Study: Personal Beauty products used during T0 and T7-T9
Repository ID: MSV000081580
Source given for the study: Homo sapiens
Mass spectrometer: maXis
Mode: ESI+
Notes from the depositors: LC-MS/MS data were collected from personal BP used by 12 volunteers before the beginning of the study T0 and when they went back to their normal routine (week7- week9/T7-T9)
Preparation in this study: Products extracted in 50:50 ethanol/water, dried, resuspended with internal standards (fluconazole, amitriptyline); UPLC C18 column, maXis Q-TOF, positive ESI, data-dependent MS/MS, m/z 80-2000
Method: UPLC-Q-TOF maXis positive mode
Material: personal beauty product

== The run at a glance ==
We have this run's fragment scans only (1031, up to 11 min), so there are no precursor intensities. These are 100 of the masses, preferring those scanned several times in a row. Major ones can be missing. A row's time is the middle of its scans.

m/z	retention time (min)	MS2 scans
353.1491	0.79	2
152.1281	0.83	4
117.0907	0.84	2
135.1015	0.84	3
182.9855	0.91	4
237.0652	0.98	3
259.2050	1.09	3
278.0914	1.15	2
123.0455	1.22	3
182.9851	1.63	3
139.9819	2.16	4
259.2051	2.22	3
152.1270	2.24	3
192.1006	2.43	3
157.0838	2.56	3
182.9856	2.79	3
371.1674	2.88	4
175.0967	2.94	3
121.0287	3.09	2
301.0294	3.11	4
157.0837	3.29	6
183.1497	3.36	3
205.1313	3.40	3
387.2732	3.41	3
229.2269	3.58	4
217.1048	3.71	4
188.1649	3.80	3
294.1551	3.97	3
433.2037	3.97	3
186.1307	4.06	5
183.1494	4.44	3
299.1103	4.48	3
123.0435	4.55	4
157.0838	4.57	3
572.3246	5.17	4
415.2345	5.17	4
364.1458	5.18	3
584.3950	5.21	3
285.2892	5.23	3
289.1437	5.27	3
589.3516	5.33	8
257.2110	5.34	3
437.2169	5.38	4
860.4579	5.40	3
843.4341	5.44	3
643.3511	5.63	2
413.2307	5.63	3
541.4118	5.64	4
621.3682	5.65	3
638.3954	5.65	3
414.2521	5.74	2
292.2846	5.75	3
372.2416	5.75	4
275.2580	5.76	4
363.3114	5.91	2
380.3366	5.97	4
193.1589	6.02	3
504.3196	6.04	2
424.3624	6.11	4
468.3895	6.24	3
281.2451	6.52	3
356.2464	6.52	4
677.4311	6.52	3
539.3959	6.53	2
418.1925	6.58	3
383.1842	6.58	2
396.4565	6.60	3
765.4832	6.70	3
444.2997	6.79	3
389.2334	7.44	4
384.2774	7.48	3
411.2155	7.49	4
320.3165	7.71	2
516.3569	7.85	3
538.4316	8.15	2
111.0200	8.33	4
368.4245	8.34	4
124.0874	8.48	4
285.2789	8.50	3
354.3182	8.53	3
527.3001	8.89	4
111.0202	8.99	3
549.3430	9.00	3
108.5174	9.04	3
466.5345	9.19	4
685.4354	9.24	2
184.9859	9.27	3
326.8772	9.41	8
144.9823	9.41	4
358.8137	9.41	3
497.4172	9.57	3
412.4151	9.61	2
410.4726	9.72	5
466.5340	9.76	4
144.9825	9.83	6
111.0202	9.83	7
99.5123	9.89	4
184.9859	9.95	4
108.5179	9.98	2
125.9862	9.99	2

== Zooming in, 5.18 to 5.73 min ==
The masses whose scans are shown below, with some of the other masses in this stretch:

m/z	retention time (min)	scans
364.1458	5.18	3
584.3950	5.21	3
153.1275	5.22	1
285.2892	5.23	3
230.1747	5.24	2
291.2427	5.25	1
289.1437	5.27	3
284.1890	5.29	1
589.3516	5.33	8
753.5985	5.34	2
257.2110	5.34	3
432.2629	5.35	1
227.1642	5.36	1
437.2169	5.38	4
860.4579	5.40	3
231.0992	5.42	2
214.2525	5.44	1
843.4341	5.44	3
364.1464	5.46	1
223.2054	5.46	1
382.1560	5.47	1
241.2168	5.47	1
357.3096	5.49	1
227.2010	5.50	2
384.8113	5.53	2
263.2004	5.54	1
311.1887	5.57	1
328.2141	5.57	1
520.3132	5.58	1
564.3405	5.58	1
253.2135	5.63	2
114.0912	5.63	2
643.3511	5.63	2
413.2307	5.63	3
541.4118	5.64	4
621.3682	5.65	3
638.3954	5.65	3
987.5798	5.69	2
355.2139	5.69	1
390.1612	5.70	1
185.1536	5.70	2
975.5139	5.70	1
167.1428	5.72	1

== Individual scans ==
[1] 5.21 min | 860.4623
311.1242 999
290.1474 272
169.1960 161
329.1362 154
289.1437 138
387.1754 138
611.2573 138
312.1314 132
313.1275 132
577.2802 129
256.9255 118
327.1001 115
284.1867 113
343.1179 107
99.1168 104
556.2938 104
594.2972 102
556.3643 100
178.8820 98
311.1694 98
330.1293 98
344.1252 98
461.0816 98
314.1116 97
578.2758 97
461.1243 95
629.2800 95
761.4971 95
Best ion formula, uncertain: C42H70NO17+. This scan alone may not settle the call. Confidence 0.66.
Fragment ions: 99.1168 C7H15+; 169.1960 C12H25+; 284.1867 C15H26NO4+; 289.1437 C17H21O4+; 311.1694 C13H27O8+; 312.1314 C11H22NO9+; 327.1001 C22H15O3+; 329.1362 C19H21O5+; 330.1293 C25H16N+; 343.1179 C19H19O6+; 387.1754 C29H23O+; 461.1243 C26H21O8+; 556.2938 C24H46NO13+; 577.2802 C27H45O13+; 594.2972 C23H48NO16+; 611.2573 C26H43O16+; 629.2800 C30H45O14+

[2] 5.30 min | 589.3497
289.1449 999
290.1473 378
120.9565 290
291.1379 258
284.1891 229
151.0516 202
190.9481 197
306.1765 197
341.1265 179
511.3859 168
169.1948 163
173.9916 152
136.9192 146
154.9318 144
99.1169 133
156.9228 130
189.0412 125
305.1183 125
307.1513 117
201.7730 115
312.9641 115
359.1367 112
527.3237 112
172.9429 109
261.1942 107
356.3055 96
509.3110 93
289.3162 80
Small ions: 169.1948 C12H25+, 99.1169 C7H15+.

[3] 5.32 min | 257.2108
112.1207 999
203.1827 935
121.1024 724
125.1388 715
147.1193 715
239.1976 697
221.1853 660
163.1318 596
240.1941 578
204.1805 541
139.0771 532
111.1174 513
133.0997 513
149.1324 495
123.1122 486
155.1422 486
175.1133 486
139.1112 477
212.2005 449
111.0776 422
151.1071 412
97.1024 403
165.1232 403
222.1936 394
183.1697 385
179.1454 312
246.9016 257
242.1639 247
Best ion formula, uncertain: C15H29O3+. Much of the strong signal is not assigned to this ion.

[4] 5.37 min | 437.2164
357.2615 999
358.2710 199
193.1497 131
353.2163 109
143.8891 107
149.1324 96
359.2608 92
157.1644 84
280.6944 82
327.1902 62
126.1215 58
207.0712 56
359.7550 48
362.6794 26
Mass differences fit SO3 to 357.2615. Small ions: 149.1324 C11H17+.

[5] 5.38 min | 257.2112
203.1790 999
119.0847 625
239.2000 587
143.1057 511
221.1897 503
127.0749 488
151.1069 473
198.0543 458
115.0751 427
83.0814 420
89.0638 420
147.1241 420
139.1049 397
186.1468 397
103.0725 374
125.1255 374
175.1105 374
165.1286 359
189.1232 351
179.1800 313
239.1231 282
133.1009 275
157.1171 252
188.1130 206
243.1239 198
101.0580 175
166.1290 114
Best ion formula, uncertain: C15H29O3+.

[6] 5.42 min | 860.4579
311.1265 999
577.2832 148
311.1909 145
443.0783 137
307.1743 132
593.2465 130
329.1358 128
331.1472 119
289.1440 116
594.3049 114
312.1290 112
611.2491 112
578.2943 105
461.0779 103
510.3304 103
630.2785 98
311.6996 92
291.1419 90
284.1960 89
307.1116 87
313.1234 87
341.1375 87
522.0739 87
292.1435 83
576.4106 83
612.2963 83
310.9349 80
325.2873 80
Best ion formula, uncertain: C42H70NO17+. This scan alone may not settle the call. Confidence 0.53.
Fragment ions: 289.1440 C17H21O4+; 291.1419 C13H23O7+; 307.1116 C23H15O+; 307.1743 C14H27O7+; 311.1265 C19H19O4+; 313.1234 C22H17O2+; 325.2873 C24H37+; 329.1358 C19H21O5+; 331.1472 C26H19+; 341.1375 C20H21O5+; 510.3304 C24H48NO10+; 522.0739 C18H20NO17+; 576.4106 C30H58NO9+; 577.2832 C27H45O13+; 578.2943 C30H44NO10+; 593.2465 C26H41O15+; 611.2491 C26H43O16+; 612.2963 C30H46NO12+; 630.2785 C29H44NO14+

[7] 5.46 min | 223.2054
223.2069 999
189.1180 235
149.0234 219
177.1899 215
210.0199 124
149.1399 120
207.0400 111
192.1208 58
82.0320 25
Best ion formula, uncertain: C15H27O+. Another ion of the same compound would help confirm this.

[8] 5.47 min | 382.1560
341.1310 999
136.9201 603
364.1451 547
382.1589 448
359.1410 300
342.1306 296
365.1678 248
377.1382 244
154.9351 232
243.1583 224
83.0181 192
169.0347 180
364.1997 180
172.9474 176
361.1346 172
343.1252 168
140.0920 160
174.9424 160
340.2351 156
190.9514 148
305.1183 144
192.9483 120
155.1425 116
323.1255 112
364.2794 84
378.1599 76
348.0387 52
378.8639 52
Mass differences fit H2O to 364.1451. Small ions: 140.0920 C5H10N5+.

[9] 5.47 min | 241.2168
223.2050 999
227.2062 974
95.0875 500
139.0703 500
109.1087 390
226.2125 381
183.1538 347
C15H29O2+; most likely C15H28O2 as [M+H]+. No structure assigned. Much of the strong signal is not assigned to this ion.

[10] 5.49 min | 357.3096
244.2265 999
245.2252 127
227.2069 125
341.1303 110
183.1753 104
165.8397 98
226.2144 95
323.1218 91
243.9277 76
Formula candidates: C20H41N2O3+ 0.30.

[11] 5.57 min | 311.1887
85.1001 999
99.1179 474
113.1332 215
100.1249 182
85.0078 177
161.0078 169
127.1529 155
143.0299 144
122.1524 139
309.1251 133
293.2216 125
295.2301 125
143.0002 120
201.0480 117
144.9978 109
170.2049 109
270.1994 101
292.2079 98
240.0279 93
Tentatively C12-ae1s (tentative), CCCCCCCCCCCCOCCOS(=O)(=O)O or a related isomer (C14H30O5S, [M+H]+). Confidence 0.54. Class: Organic sulfuric acids and derivatives. Another ion of the same compound would help confirm this.
Fragment ions: 85.1001 C6H13+; 99.1179 C7H15+; 113.1332 C8H17+; 143.0002 C2H7O5S+

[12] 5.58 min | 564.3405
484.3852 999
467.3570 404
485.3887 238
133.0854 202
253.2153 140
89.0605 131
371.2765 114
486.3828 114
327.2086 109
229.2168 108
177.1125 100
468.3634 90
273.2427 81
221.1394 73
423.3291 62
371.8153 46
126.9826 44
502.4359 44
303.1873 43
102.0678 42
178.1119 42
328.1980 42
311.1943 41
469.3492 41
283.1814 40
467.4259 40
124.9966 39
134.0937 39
Mass differences fit SO3 to 484.3852. Small ions: 89.0605 C4H9O2+.

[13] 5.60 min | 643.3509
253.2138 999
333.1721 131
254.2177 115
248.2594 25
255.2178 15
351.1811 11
Ion formula C28H60NaO10S2+; adduct and structure open. Confidence 0.96. Class: Organic sulfuric acids and derivatives.

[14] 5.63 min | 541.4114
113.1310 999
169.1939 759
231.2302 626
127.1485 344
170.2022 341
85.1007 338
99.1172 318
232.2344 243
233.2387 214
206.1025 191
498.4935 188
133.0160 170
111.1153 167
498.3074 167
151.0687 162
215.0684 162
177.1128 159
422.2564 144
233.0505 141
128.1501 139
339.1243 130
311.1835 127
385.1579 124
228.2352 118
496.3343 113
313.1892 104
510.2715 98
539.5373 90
Small ions: 169.1939 C12H25+, 127.1485 C9H19+, 113.1310 C8H17+, 111.1153 C8H15+, 99.1172 C7H15+, 85.1007 C6H13+.

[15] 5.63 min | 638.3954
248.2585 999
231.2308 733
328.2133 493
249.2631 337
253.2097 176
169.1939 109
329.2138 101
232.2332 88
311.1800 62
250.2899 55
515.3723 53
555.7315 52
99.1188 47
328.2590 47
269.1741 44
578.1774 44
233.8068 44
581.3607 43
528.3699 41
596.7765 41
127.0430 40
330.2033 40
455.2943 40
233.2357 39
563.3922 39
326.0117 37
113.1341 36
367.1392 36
Elutes with scan 11, and together they fit one molecule, C14H30O5S, as [M+H]+ there and [2M+NH4]+ here. So this ion is probably C28H64NO10S2+.

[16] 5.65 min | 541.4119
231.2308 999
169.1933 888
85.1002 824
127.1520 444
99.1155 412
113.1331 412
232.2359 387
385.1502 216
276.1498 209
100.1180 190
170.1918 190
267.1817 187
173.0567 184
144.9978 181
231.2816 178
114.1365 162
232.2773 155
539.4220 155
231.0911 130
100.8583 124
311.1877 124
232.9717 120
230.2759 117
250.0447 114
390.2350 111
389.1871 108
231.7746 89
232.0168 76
Small ions: 113.1331 C8H17+, 99.1155 C7H15+, 85.1002 C6H13+.

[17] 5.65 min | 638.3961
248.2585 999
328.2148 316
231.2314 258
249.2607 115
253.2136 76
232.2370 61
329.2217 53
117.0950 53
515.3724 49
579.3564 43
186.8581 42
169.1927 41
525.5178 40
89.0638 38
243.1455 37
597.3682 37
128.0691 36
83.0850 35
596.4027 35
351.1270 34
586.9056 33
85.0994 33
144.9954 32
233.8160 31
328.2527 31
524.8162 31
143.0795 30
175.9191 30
Elutes with scan 11, and together they fit one molecule, C14H30O5S, as [M+H]+ there and [2M+NH4]+ here. So this ion is probably C28H64NO10S2+.

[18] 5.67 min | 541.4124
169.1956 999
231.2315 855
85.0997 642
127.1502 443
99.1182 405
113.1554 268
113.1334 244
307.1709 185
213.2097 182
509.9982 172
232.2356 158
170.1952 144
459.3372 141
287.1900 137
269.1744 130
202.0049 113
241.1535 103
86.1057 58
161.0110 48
Small ions: 169.1956 C12H25+, 113.1334 C8H17+, 85.0997 C6H13+.

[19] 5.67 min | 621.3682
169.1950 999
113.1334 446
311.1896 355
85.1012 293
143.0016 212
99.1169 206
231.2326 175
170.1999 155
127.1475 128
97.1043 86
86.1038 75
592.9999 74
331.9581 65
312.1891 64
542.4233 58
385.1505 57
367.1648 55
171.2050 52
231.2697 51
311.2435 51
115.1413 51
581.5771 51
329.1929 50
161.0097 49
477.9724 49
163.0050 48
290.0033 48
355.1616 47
Elutes with scan 11, and the two masses fit one molecule, C14H30O5S, as [M+H]+ there and [2M+H]+ here. So this ion is probably C28H61O10S2+.
Fragment ions: 85.1012 C6H13+; 99.1169 C7H15+; 113.1334 C8H17+; 127.1475 C9H19+; 143.0016 C2H7O5S+; 161.0097 C6H9OS2+; 163.0050 C5H7O4S+; 169.1950 C12H25+; 231.2326 C14H31O2+; 311.1896 C14H31O5S+
Chance of each structure for C14H30O5S [2M+H]+: C12-ae1s (tentative), CCCCCCCCCCCCOCCOS(=O)(=O)O (0.11); something else (0.89)

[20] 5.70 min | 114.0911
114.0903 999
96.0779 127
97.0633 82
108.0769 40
Ion formula C6H12NO+; adduct and structure open.

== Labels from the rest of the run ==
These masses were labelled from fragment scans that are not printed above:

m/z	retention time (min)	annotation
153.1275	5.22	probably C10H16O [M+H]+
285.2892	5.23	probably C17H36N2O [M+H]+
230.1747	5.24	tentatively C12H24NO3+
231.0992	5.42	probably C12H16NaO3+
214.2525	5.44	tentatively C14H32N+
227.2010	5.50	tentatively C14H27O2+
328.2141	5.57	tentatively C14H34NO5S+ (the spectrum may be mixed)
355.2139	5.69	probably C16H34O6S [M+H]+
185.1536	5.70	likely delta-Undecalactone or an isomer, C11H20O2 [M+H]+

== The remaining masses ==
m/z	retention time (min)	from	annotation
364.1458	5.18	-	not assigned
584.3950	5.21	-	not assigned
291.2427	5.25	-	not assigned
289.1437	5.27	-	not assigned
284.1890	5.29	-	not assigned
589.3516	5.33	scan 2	not assigned
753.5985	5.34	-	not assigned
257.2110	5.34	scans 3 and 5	tentatively C15H29O3+ (the spectrum may be mixed)
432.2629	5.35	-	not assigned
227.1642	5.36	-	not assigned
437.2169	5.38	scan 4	not assigned
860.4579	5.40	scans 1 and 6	tentatively C42H70NO17+
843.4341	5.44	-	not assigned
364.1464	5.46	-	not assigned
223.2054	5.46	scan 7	tentatively C15H27O+
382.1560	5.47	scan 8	not assigned
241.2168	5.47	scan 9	probably C15H28O2 [M+H]+ (the spectrum may be mixed)
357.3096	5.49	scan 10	not assigned
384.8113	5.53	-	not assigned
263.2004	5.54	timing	probably [M+Na]+ of the molecule that gives 241.2168 (C15H28O2)
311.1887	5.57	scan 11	tentatively C12-ae1s (tentative) or an isomer, C14H30O5S [M+H]+, usually a lab contaminant
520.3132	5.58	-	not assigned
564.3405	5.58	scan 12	not assigned
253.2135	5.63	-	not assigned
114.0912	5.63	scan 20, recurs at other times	probably C6H12NO+ (perhaps background, or a peak's tail)
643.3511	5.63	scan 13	C28H60NaO10S2+
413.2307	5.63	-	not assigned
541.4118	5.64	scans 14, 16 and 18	not assigned
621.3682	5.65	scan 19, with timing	probably [2M+H]+ of the molecule that gives 311.1887 (tentatively C12-ae1s (tentative) or an isomer), usually a lab contaminant
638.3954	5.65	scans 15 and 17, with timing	probably [2M+NH4]+ of the molecule that gives 311.1887 (tentatively C12-ae1s (tentative) or an isomer), usually a lab contaminant
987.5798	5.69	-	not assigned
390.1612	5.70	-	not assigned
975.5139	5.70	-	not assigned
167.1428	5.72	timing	probably [M+H-H2O]+ of the molecule that gives 185.1536 (likely delta-Undecalactone or an isomer)

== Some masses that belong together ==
- At 5.47 min, 2 masses probably come from one molecule, C15H28O2: 241.2168 [M+H]+ and 263.2004 [M+Na]+.
- At 5.57 min, 3 masses probably come from one molecule, tentatively C12-ae1s (tentative) or an isomer (C14H30O5S), usually a lab contaminant: 311.1887 [M+H]+, 621.3682 [2M+H]+ and 638.3954 [2M+NH4]+.
- At 5.70 min, 2 masses probably come from one molecule, likely delta-Undecalactone or an isomer (C11H20O2): 185.1536 [M+H]+ and 167.1428 [M+H-H2O]+.